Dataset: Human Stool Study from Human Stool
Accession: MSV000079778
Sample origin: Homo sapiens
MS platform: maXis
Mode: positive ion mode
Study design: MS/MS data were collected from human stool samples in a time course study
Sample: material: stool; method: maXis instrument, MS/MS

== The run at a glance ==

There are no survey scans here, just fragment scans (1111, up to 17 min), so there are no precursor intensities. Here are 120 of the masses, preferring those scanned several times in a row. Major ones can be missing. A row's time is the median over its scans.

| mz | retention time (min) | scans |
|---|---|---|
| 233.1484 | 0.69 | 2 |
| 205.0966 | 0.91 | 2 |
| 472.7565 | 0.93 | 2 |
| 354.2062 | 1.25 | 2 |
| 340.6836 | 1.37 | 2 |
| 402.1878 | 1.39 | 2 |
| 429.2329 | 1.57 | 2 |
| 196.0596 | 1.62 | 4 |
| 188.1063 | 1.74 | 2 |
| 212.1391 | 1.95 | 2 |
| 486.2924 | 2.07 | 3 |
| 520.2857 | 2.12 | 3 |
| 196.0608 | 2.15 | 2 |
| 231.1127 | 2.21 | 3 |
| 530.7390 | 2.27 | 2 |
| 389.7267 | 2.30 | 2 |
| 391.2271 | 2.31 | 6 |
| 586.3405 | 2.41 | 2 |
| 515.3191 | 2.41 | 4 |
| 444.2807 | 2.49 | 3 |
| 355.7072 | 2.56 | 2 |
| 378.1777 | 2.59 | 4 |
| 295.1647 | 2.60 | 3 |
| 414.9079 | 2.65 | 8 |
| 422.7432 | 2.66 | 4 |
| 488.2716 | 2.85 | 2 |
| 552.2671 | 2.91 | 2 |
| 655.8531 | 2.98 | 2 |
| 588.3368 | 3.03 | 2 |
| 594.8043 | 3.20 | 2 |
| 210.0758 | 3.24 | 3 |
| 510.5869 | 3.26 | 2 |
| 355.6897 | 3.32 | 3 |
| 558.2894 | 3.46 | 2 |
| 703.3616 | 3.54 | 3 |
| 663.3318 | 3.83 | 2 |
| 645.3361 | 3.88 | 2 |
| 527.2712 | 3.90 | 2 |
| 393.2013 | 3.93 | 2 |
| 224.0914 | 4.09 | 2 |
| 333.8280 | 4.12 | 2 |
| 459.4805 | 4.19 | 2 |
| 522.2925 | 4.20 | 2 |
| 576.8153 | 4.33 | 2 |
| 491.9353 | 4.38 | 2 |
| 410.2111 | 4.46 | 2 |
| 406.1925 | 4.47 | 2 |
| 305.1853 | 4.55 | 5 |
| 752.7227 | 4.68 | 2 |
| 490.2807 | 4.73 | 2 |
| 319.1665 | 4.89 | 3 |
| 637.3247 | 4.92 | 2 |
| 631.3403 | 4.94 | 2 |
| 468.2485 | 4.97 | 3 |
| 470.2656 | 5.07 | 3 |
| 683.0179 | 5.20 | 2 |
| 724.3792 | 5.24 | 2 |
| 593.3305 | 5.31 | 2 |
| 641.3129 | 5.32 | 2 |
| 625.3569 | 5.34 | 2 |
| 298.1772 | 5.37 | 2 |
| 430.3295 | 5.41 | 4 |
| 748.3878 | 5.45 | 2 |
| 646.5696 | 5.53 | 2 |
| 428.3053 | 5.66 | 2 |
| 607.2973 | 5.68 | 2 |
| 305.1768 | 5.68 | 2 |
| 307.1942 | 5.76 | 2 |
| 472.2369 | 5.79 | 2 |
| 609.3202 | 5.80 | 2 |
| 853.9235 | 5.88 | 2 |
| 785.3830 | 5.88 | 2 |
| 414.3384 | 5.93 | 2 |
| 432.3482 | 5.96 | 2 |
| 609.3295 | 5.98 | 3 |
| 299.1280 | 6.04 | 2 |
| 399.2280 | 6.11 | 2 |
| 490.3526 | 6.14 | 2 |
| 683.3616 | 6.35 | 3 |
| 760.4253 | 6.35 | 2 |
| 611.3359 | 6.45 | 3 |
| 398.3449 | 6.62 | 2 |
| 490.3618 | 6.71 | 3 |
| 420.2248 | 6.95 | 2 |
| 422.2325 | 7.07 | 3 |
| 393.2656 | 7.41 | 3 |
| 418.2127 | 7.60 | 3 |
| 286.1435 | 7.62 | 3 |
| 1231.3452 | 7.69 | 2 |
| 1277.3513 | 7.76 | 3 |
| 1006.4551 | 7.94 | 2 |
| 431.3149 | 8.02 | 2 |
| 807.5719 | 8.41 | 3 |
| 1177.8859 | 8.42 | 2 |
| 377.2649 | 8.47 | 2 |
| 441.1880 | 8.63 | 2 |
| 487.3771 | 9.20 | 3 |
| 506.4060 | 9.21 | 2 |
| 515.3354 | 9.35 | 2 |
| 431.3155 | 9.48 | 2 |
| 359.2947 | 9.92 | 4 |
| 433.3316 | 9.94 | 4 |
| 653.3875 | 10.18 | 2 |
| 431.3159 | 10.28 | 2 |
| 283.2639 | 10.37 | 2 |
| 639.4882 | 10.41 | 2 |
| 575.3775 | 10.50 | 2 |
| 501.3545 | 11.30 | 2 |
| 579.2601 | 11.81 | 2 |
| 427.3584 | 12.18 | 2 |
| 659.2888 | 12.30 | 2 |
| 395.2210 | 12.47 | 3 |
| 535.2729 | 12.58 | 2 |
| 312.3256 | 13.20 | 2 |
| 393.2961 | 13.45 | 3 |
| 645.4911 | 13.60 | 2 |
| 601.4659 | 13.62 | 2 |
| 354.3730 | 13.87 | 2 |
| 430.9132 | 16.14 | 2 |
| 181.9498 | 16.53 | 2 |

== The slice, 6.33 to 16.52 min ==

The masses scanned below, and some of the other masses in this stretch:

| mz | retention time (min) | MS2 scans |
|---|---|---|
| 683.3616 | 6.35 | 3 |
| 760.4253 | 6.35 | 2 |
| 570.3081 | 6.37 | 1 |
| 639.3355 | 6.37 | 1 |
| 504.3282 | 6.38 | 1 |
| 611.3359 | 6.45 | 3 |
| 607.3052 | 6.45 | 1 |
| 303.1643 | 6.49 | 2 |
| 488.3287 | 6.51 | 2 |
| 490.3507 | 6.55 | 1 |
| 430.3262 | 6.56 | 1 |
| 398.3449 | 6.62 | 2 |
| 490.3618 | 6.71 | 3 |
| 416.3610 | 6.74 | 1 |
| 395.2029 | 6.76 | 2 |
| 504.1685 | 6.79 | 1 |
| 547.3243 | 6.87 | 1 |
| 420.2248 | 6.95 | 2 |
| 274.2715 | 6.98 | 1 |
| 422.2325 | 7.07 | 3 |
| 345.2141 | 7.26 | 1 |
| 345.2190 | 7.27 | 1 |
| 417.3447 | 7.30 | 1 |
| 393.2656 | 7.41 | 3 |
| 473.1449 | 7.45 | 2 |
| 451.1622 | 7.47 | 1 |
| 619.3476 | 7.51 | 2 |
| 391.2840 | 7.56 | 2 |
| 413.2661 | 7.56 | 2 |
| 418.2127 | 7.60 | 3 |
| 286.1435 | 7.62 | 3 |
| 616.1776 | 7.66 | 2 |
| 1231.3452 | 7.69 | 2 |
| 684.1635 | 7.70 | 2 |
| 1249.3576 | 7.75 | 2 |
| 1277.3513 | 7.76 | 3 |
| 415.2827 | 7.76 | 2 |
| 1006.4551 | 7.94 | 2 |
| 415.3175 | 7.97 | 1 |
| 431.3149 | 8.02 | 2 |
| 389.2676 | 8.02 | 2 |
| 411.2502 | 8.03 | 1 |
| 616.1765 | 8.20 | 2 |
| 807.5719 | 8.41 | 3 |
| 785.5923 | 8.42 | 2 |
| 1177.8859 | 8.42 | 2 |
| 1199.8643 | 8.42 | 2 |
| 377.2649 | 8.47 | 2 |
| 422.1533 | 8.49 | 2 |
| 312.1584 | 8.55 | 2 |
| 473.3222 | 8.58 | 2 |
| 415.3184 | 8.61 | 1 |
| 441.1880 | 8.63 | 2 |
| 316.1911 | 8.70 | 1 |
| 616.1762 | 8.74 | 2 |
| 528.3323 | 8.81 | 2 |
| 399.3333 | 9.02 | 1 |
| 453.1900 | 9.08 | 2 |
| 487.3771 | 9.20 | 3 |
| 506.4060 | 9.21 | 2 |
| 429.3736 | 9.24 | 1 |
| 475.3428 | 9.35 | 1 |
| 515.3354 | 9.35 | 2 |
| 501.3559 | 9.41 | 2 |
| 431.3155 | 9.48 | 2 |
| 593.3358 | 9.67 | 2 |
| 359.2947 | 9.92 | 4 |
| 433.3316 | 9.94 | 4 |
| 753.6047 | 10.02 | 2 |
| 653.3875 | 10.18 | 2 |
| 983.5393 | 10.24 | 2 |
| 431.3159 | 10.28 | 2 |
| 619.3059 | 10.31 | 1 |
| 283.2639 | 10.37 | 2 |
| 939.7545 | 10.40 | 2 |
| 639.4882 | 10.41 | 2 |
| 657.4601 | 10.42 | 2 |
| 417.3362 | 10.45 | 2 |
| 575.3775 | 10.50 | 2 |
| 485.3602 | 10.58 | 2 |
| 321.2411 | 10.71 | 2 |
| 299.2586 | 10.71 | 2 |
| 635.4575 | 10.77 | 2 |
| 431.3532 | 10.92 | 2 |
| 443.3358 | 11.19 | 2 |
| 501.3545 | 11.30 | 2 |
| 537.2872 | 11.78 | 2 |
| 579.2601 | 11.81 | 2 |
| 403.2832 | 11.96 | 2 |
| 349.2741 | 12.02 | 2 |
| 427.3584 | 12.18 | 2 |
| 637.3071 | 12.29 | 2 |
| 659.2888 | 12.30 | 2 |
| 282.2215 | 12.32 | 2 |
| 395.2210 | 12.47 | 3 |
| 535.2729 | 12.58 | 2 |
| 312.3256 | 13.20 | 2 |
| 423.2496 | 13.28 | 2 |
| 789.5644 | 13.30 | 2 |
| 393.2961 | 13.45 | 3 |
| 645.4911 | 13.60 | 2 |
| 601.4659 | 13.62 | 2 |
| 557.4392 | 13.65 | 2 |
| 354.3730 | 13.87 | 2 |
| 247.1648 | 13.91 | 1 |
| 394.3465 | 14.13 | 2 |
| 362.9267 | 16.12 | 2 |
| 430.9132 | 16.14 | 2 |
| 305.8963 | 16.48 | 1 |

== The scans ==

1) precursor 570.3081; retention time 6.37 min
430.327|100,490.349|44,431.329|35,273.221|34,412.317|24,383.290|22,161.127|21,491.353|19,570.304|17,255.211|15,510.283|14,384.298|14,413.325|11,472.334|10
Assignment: C29H48NO8S+; most likely C29H47NO8S as [M+H]+. No structure assigned.
Annotated peaks:
383.290 C26H39O2+
412.317 C27H42NO2+
490.349 C29H48NO5+
510.283 C27H44NO6S+
570.304 C29H48NO8S+ (precursor)

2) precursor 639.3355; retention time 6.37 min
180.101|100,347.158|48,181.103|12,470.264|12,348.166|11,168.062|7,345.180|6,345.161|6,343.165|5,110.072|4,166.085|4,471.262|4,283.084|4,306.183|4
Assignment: C34H47N4O8+; most likely C34H46N4O8 as [M+H]+. No structure assigned.
Annotated peaks:
166.085 C9H12NO2+
168.062 C3H10N3O5+
180.101 C10H14NO2+

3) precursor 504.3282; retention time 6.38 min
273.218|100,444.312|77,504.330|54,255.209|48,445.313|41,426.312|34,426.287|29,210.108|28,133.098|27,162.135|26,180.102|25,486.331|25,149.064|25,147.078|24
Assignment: C29H46NO6+; most likely C29H45NO6 as [M+H]+. No structure assigned. A better scan would help confirm this.
Annotated peaks:
180.102 C10H14NO2+
255.209 C19H27+
273.218 C19H29O+
426.287 C23H40NO6+
444.312 C27H42NO4+
504.330 C29H46NO6+ (precursor)

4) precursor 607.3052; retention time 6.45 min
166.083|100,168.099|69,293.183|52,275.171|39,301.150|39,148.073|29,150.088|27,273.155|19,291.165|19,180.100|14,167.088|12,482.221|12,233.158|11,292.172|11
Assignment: Best ion formula, uncertain: C33H43N4O7+. A better scan would help confirm this.
Annotated peaks:
166.083 C4H12N3O4+
168.099 C4H14N3O4+
180.100 C10H14NO2+
233.158 C9H21N4O3+
273.155 C11H21N4O4+
275.171 C11H23N4O4+
291.165 C11H23N4O5+
292.172 C13H26NO6+
301.150 C12H21N4O5+
482.221 C27H32NO7+

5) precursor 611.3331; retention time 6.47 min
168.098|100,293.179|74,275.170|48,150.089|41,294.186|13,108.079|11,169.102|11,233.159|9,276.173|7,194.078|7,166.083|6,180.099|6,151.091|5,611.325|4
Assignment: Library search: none. No confident formula.

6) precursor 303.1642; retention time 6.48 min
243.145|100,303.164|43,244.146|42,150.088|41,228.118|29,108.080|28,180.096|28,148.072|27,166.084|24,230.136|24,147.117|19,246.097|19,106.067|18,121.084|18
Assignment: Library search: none. No confident formula. Precursor loses C2H4O2 to 243.145. By mass alone: 121.084 C5H13O3+.

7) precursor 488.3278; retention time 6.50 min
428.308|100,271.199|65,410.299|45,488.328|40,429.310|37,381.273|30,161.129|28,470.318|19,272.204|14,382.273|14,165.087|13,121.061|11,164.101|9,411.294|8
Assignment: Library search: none. No confident formula. Precursor loses H2O to 470.318, C2H4O2 to 428.308.

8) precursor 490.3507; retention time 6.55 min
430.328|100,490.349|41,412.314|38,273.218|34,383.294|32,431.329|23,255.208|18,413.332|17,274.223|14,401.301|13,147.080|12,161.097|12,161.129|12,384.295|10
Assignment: C29H48NO5+; most likely C29H47NO5 as [M+H]+. No structure assigned.
Annotated peaks:
147.080 C10H11O+
161.097 C11H13O+
255.208 C19H27+
273.218 C19H29O+
383.294 C26H39O2+
401.301 C26H41O3+
430.328 C27H44NO3+
490.349 C29H48NO5+ (precursor)
Chance of each structure for C29H47NO5 [M+H]+:
CC(=O)OC1CC(CO)CNC12OC1CC3C4CCC5CC(O)CCC5(C)C4CCC3(C)C1C2C (in silico), p=0.15
CC(=O)OC1CCC2(C)C(CCC3C2CCC2(C)C3CC3OC4(NCC(CO)CC4O)C(C)C32)C1 (in silico), p=0.03
other, p=0.82

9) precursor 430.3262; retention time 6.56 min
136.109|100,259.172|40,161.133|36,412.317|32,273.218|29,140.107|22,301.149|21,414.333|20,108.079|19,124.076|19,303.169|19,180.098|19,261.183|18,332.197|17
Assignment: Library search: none. No confident formula. Precursor loses H2O to 412.317.

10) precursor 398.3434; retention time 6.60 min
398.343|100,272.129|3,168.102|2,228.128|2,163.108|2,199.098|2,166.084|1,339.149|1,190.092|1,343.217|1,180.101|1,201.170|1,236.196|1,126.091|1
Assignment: Best ion formula, uncertain: C27H44NO+. A better scan would help confirm this.

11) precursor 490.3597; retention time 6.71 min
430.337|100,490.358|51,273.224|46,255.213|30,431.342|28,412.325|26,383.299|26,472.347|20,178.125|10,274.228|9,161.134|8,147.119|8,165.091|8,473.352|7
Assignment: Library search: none. No confident formula. Precursor loses H2O to 472.347, C2H4O2 to 430.337.

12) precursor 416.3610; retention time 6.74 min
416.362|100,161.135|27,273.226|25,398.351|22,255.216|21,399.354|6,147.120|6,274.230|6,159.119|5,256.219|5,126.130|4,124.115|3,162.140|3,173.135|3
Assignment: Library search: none. No confident formula. Precursor loses H2O to 398.351.

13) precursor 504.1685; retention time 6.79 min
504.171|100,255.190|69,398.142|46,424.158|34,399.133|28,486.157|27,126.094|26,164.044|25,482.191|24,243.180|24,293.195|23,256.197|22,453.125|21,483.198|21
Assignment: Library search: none. No confident formula. Precursor loses H2O to 486.157.

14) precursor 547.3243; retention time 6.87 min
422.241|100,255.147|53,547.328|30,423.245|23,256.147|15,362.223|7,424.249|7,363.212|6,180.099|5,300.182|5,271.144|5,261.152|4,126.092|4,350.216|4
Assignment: C32H43N4O4+; most likely C32H42N4O4 as [M+H]+. No structure assigned. Class: Tetrapyrroles and derivatives.
Annotated peaks:
126.092 C7H12NO+
271.144 C16H19N2O2+
362.223 C23H28N3O+
422.241 C25H32N3O3+
547.328 C32H43N4O4+ (precursor)

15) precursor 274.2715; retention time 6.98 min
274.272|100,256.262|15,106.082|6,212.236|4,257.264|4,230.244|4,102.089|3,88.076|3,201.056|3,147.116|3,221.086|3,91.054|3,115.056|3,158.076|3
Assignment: Best ion formula, uncertain: C16H36NO2+.

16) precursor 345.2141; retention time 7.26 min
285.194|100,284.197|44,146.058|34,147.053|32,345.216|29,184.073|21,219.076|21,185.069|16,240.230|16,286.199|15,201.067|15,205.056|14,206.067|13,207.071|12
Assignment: C20H29N2O3+; most likely C20H28N2O3 as [M+H]+. No structure assigned.
Annotated peaks:
146.058 C9H8NO+
147.053 C8H7N2O+
185.069 C11H9N2O+
201.067 C11H9N2O2+
219.076 C11H11N2O3+
284.197 C19H26NO+
285.194 C18H25N2O+
345.216 C20H29N2O3+ (precursor)

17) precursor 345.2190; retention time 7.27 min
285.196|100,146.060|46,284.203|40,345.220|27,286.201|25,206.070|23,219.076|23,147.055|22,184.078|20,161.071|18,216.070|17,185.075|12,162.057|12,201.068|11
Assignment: C20H29N2O3+; most likely C20H28N2O3 as [M+H]+. No structure assigned.
Annotated peaks:
146.060 C9H8NO+
147.055 C8H7N2O+
161.071 C9H9N2O+
219.076 C11H11N2O3+
284.203 C19H26NO+
285.196 C18H25N2O+
345.220 C20H29N2O3+ (precursor)

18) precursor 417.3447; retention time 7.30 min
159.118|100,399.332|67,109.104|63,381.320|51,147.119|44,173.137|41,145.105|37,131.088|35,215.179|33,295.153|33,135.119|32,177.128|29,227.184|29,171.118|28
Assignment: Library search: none. No confident formula. Precursor loses H2O to 399.332, 2 H2O to 381.320.

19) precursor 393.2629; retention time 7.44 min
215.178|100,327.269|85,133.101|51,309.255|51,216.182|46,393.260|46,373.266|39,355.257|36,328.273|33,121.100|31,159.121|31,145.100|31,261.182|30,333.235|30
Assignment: Best ion formula, uncertain: C21H38NaO5+.
Annotated peaks:
133.101 C10H13+
145.100 C11H13+
261.182 C15H26NaO2+
333.235 C19H34NaO3+
393.260 C21H38NaO5+ (precursor)

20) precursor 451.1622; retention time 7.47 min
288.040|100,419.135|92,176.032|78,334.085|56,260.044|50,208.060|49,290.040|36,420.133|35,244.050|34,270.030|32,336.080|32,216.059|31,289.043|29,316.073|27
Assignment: Best ion formula, uncertain: C22H28ClN2O6+.
Annotated peaks:
176.032 C9H6NO3+
208.060 C10H10NO4+
216.059 C13H11ClN+
244.050 C14H11ClNO+
288.040 C15H11ClNO3+
290.040 C11H13ClNO6+
316.073 C17H15ClNO3+
334.085 C17H17ClNO4+
336.080 C20H15ClNO2+
419.135 C21H24ClN2O5+
Chance of each structure for C22H27ClN2O6 [M+H]+:
N-acetylamlodipine, CCOC(=O)C1=C(COCCNC(C)=O)NC(C)=C(C(=O)OC)C1c1ccccc1Cl, p=0.12
CCOC(=O)C1=C(COCCCNC=O)NC(C)=C(C(=O)OC)C1c1ccccc1Cl (in silico), p=0.05
CCOC(=O)C1C(COCCNC(C)=O)=NC(C)=C(C(=O)OC)C1c1ccccc1Cl (in silico), p=0.03
CCOC(=O)C1=C(COCCNC(C)=O)NC(C)=C(C(=O)OC)C1c1ccc(Cl)cc1 (in silico), p=0.03
other, p=0.77

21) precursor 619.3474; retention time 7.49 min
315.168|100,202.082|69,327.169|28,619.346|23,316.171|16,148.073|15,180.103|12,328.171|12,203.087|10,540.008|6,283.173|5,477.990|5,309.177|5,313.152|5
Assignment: Tentatively Stercobilinogen, CCC1C(=O)NC(Cc2[nH]c(Cc3[nH]c(CC4NC(=O)C(C)C4CC)c(C)c3CCC(=O)O)c(CCC(=O)O)c2C)C1C (C33H48N4O6, [M+Na]+).
Annotated peaks:
180.103 C10H14NO2+
619.346 C33H48N4NaO6+ (precursor)
Chance of each structure for C33H48N4O6 [M+Na]+:
Stercobilinogen, CCC1C(=O)NC(Cc2[nH]c(Cc3[nH]c(CC4NC(=O)C(C)C4CC)c(C)c3CCC(=O)O)c(CCC(=O)O)c2C)C1C, p=0.69
other, p=0.31

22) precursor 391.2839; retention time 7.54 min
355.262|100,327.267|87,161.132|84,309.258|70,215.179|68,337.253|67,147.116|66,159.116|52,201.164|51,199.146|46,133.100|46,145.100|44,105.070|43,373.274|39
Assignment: Level 2: 12-Ketolithocholic acid | C24H38O4 | [M+H]+ | C1C(O)CCC2(C)C1CCC1C2CC(=O)C2(C)C(C(C)CCC(=O)O)CCC12. (Lipids and lipid-like molecules > Steroids and steroid derivatives).
Annotated peaks:
105.070 C8H9+
133.100 C10H13+
145.100 C11H13+
147.116 C11H15+
159.116 C12H15+
161.132 C12H17+
199.146 C15H19+
201.164 C15H21+
215.179 C16H23+
309.258 C23H33+
327.267 C23H35O+
337.253 C24H33O+
355.262 C24H35O2+
373.274 C24H37O3+

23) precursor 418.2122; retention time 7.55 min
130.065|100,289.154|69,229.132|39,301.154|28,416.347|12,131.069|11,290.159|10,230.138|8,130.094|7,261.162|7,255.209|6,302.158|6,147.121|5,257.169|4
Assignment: C25H28N3O3+; most likely C25H27N3O3 as [M+H]+. No structure assigned.
Annotated peaks:
130.065 C9H8N+
229.132 C14H17N2O+
301.154 C17H21N2O3+

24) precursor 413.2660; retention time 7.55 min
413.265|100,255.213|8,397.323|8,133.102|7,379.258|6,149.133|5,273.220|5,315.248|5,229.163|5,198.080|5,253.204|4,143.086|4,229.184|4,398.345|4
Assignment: Elutes with scan 22, and together they fit one molecule, C24H38O4, as [M+H]+ there and [M+Na]+ here. The ion is then C24H38NaO4+.

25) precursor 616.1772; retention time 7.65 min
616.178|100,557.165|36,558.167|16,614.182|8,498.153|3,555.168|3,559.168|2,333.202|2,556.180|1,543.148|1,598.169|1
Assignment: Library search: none. Tentative formulas, best first: C28H30N3O13+, score 0.20.

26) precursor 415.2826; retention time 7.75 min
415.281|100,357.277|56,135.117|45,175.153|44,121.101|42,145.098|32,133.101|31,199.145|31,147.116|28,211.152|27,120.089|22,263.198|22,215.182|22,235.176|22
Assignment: C24H40NaO4+; most likely C24H40O4 as [M+Na]+. No structure assigned. Class: Steroids and steroid derivatives. A better scan would help confirm this.
Annotated peaks:
121.101 C9H13+
133.101 C10H13+
135.117 C10H15+
147.116 C11H15+
415.281 C24H40NaO4+ (precursor)
Chance of each structure for C24H40O4 [M+Na]+:
Hyodeoxycholic acid, CC(CCC(=O)O)C1CCC2C3CC(O)C4CC(O)CCC4(C)C3CCC12C, p=0.06
CC(CCC(=O)O)C1CCC2C1C(C)CC1C2C(O)CC2CC(O)CCC21C, p=0.05
Deoxycholic acid, CC(CCC(=O)O)C1CCC2C3CCC4CC(O)CCC4(C)C3CC(O)C12C, p=0.05
ChenoDeoxyCholic acid, CC(CCC(=O)O)C1CCC2C3C(O)CC4CC(O)CCC4(C)C3CCC12C, p=0.04
1beta,3alpha-Dihydroxy-5beta-cholan-24-oic Acid, CC(CCC(=O)O)C1CCC2C3CCC4CC(O)CC(O)C4(C)C3CCC12C, p=0.03
other, p=0.77

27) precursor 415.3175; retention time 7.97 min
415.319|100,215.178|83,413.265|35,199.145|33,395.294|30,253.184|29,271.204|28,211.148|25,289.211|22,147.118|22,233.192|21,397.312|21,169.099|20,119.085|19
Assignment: Best ion formula, uncertain: C27H43O3+.

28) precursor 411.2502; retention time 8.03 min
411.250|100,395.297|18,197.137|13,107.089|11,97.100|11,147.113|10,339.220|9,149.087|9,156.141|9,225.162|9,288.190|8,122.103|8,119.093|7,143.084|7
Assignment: Ion formula C24H36NaO4+; adduct and structure open. Another ion of the same compound would help confirm this.

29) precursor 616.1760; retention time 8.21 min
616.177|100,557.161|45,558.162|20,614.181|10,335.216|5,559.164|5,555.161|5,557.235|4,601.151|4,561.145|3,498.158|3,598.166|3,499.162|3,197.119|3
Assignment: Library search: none. Tentative formulas, best first: C28H30N3O13+, score 0.14.

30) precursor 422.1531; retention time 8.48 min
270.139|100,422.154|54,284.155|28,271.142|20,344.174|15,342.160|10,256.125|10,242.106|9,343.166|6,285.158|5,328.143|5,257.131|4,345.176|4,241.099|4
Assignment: Tentatively CC(C)c1nc(N(C)S(C)(=O)=O)nc(-c2ccc(F)cc2)c1C=CC1OCCO1 or a related isomer (C20H24FN3O4S, [M+H]+).
Annotated peaks:
270.139 C16H17FN3+
344.174 C19H23FN3O2+
422.154 C20H25FN3O4S+ (precursor)

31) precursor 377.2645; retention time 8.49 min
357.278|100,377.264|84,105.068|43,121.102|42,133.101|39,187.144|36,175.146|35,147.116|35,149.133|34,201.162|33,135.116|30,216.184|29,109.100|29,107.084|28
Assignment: Best ion formula, uncertain: C23H37O4+. A better scan would help confirm this.
Annotated peaks:
105.068 C8H9+
107.084 C8H11+
109.100 C8H13+
121.102 C9H13+
133.101 C10H13+
135.116 C10H15+
147.116 C11H15+
149.133 C11H17+
175.146 C13H19+
201.162 C15H21+
377.264 C23H37O4+ (precursor)

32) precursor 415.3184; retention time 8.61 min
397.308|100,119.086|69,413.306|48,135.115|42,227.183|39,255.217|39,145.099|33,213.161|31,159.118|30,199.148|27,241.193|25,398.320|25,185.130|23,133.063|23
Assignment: C27H43O3+; most likely C27H46O5 as [M+H-2H2O]+. No structure assigned. Class: Steroids and steroid derivatives.
Annotated peaks:
119.086 C9H11+
133.063 C9H9O+
135.115 C10H15+
145.099 C11H13+
159.118 C12H15+
185.130 C14H17+
199.148 C15H19+
213.161 C16H21+
241.193 C18H25+
397.308 C27H41O2+
Chance of each structure for C27H46O5 [M+H-2H2O]+:
trihydroxycholestanoic acid, CC(CCCC(C)C1CCC2C3C(O)CC4CC(O)CCC4(C)C3CC(O)C12C)C(=O)O, p=0.07
CCC1C(O)C2C(CC(O)C3(C)C(C(C)CC(C)C(=O)O)CCC23)C2(C)CCC(O)CC12, p=0.03
other, p=0.90

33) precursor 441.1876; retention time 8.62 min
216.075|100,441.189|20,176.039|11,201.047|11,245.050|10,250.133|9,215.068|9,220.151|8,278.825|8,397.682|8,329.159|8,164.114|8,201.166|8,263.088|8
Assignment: Best ion formula, uncertain: C23H30NaO7+.

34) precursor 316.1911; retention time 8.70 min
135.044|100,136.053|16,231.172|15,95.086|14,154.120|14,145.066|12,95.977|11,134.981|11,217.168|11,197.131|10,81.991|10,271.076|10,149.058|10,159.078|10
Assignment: Best ion formula, uncertain: C19H26NO3+.
Annotated peaks:
81.991 C3NO2+
95.086 C7H11+
135.044 C8H7O2+
145.066 C10H9O+
149.058 C9H9O2+
197.131 C15H17+
231.172 C16H23O+

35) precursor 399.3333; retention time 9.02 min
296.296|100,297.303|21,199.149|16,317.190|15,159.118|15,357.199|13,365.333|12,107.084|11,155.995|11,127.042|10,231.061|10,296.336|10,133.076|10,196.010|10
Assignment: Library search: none. Tentative formulas, best first: C26H43N2O+, score 0.08.

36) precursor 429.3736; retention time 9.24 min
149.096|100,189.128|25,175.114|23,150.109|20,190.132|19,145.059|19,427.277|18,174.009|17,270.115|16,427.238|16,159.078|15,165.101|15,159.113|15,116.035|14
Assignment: Best ion formula, uncertain: C29H49O2+. Much of the strong signal is not assigned to this ion.

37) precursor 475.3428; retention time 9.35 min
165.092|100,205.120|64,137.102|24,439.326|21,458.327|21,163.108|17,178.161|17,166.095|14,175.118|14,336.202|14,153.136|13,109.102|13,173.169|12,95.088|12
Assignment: Best ion formula, uncertain: C29H47O5+. A better scan would help confirm this. Much of the strong signal is not assigned to this ion.

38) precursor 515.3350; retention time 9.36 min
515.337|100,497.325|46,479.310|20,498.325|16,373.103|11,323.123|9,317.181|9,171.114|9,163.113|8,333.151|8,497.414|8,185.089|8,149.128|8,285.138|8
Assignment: Best ion formula, uncertain: C31H47O6+. A better scan would help confirm this.

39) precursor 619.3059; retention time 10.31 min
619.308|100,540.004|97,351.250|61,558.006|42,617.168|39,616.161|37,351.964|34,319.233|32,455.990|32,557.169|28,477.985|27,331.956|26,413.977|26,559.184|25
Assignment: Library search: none. No confident formula.

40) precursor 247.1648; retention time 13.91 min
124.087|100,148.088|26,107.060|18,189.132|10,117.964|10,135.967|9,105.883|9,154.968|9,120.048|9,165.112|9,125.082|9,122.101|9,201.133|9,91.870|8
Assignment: The ion at 124.087 would be the monomer if this is a proton-bound dimer. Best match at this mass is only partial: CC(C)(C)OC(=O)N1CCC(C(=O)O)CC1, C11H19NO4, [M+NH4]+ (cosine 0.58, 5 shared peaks). Tentative formulas, best first: C11H23N2O4+, score 0.16.

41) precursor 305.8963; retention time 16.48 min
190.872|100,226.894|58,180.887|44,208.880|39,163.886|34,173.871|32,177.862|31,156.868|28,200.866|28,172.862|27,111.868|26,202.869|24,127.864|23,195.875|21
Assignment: Reads as inorganic or metal-containing ion.

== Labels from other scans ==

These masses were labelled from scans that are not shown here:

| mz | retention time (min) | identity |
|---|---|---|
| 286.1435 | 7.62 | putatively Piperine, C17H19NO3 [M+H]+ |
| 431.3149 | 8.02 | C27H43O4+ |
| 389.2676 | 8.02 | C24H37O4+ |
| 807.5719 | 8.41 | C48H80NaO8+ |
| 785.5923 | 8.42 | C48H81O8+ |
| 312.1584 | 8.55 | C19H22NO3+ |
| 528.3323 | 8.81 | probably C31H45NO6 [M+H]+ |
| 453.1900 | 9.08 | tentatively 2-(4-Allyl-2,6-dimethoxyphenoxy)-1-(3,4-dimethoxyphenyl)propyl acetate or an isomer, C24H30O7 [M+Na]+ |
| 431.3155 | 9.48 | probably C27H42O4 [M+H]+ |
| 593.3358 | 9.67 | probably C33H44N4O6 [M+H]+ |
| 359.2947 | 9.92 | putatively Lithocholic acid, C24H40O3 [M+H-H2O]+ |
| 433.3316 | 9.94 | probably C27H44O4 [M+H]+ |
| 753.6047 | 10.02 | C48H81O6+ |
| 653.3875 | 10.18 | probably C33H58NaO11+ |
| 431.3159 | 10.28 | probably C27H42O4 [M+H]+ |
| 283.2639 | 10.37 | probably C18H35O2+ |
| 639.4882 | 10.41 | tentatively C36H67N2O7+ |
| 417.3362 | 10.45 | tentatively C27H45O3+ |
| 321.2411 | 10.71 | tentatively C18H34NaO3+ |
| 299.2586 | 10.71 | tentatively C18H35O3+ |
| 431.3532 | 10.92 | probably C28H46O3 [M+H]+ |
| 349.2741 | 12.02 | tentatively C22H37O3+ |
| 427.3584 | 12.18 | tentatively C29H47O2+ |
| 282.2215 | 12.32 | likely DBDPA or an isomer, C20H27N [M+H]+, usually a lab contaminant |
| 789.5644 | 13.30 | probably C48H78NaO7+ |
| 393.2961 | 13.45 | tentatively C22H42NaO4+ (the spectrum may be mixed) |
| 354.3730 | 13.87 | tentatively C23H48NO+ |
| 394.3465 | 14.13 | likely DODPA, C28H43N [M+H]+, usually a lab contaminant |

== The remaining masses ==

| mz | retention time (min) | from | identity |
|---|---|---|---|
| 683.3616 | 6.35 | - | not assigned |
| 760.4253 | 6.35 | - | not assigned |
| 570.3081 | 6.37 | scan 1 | probably C29H47NO8S [M+H]+ |
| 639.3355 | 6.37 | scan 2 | probably C34H46N4O8 [M+H]+ |
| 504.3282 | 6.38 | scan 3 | probably C29H45NO6 [M+H]+ |
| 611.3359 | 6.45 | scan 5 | not assigned |
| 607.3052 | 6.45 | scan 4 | tentatively C33H43N4O7+ |
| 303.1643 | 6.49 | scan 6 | not assigned |
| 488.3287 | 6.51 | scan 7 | not assigned |
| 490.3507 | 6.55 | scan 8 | probably C29H47NO5 [M+H]+ |
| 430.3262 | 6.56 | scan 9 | not assigned |
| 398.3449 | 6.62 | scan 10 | tentatively C27H44NO+ |
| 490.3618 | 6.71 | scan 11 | not assigned |
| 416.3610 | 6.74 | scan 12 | not assigned |
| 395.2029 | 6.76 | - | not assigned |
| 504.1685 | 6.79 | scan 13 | not assigned |
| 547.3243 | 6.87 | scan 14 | probably C32H42N4O4 [M+H]+ |
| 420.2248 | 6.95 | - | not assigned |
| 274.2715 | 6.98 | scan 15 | tentatively C16H36NO2+ |
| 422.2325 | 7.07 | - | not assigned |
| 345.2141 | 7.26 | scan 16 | probably C20H28N2O3 [M+H]+ |
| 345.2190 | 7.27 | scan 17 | probably C20H28N2O3 [M+H]+ |
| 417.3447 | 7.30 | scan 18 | not assigned |
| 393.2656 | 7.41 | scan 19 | tentatively C21H38NaO5+ |
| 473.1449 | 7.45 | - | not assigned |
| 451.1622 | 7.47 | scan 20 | tentatively C22H28ClN2O6+ |
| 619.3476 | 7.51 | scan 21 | tentatively Stercobilinogen, C33H48N4O6 [M+Na]+ |
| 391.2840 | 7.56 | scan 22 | putatively 12-Ketolithocholic acid, C24H38O4 [M+H]+ |
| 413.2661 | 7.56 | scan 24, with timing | probably [M+Na]+ of the molecule that gives 391.2840 (putatively 12-Ketolithocholic acid) |
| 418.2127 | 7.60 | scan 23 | probably C25H27N3O3 [M+H]+ |
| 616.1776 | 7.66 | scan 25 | not assigned |
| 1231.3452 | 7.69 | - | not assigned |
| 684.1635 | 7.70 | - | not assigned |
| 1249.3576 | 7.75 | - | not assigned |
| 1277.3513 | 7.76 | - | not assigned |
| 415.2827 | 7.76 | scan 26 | probably C24H40O4 [M+Na]+ |
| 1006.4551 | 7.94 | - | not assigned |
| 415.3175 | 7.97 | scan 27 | tentatively C27H43O3+ |
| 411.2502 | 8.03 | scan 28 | probably C24H36NaO4+ |
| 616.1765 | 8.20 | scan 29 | not assigned |
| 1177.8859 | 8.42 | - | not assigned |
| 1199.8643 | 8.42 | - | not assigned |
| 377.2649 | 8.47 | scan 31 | tentatively C23H37O4+ |
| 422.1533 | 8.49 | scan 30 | tentatively CC(C)c1nc(N(C)S(C)(=O)=O)nc(-c2ccc(F)cc2)c1C=CC1OCCO1 or an isomer, C20H24FN3O4S [M+H]+ |
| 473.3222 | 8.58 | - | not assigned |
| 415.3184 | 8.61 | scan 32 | probably C27H46O5 [M+H-2H2O]+ |
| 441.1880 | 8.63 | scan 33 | tentatively C23H30NaO7+ |
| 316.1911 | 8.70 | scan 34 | tentatively C19H26NO3+ |
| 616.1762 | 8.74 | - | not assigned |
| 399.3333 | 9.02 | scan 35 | not assigned |
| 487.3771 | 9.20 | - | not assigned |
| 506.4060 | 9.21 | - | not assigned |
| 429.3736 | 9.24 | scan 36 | tentatively C29H49O2+ (the spectrum may be mixed) |
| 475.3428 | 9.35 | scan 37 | tentatively C29H47O5+ (the spectrum may be mixed) |
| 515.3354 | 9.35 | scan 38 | tentatively C31H47O6+ |
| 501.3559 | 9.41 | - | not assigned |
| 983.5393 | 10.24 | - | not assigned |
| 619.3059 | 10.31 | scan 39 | not assigned |
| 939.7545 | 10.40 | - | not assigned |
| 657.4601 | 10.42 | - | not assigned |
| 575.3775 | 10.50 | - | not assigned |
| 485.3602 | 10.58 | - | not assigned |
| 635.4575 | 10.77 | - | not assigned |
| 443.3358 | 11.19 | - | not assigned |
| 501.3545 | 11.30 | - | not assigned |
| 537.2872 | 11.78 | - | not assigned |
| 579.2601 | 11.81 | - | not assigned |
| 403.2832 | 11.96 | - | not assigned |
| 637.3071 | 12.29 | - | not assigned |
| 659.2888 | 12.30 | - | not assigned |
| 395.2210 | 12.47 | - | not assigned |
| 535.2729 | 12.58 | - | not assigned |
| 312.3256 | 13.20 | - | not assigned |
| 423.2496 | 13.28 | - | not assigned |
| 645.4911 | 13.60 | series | likely an ethoxylated polymer, in a series 44.026 Da apart in neutral mass |
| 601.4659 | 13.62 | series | likely an ethoxylated polymer, in a series 44.026 Da apart in neutral mass |
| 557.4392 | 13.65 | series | likely an ethoxylated polymer, in a series 44.026 Da apart in neutral mass |
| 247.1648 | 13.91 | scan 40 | not assigned |
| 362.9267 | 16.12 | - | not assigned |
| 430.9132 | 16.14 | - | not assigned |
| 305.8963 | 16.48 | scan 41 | probably an inorganic or metal-containing ion |

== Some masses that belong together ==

- At 7.56 min, 2 masses probably come from one molecule, putatively 12-Ketolithocholic acid (C24H38O4): 391.2840 [M+H]+ and 413.2661 [M+Na]+.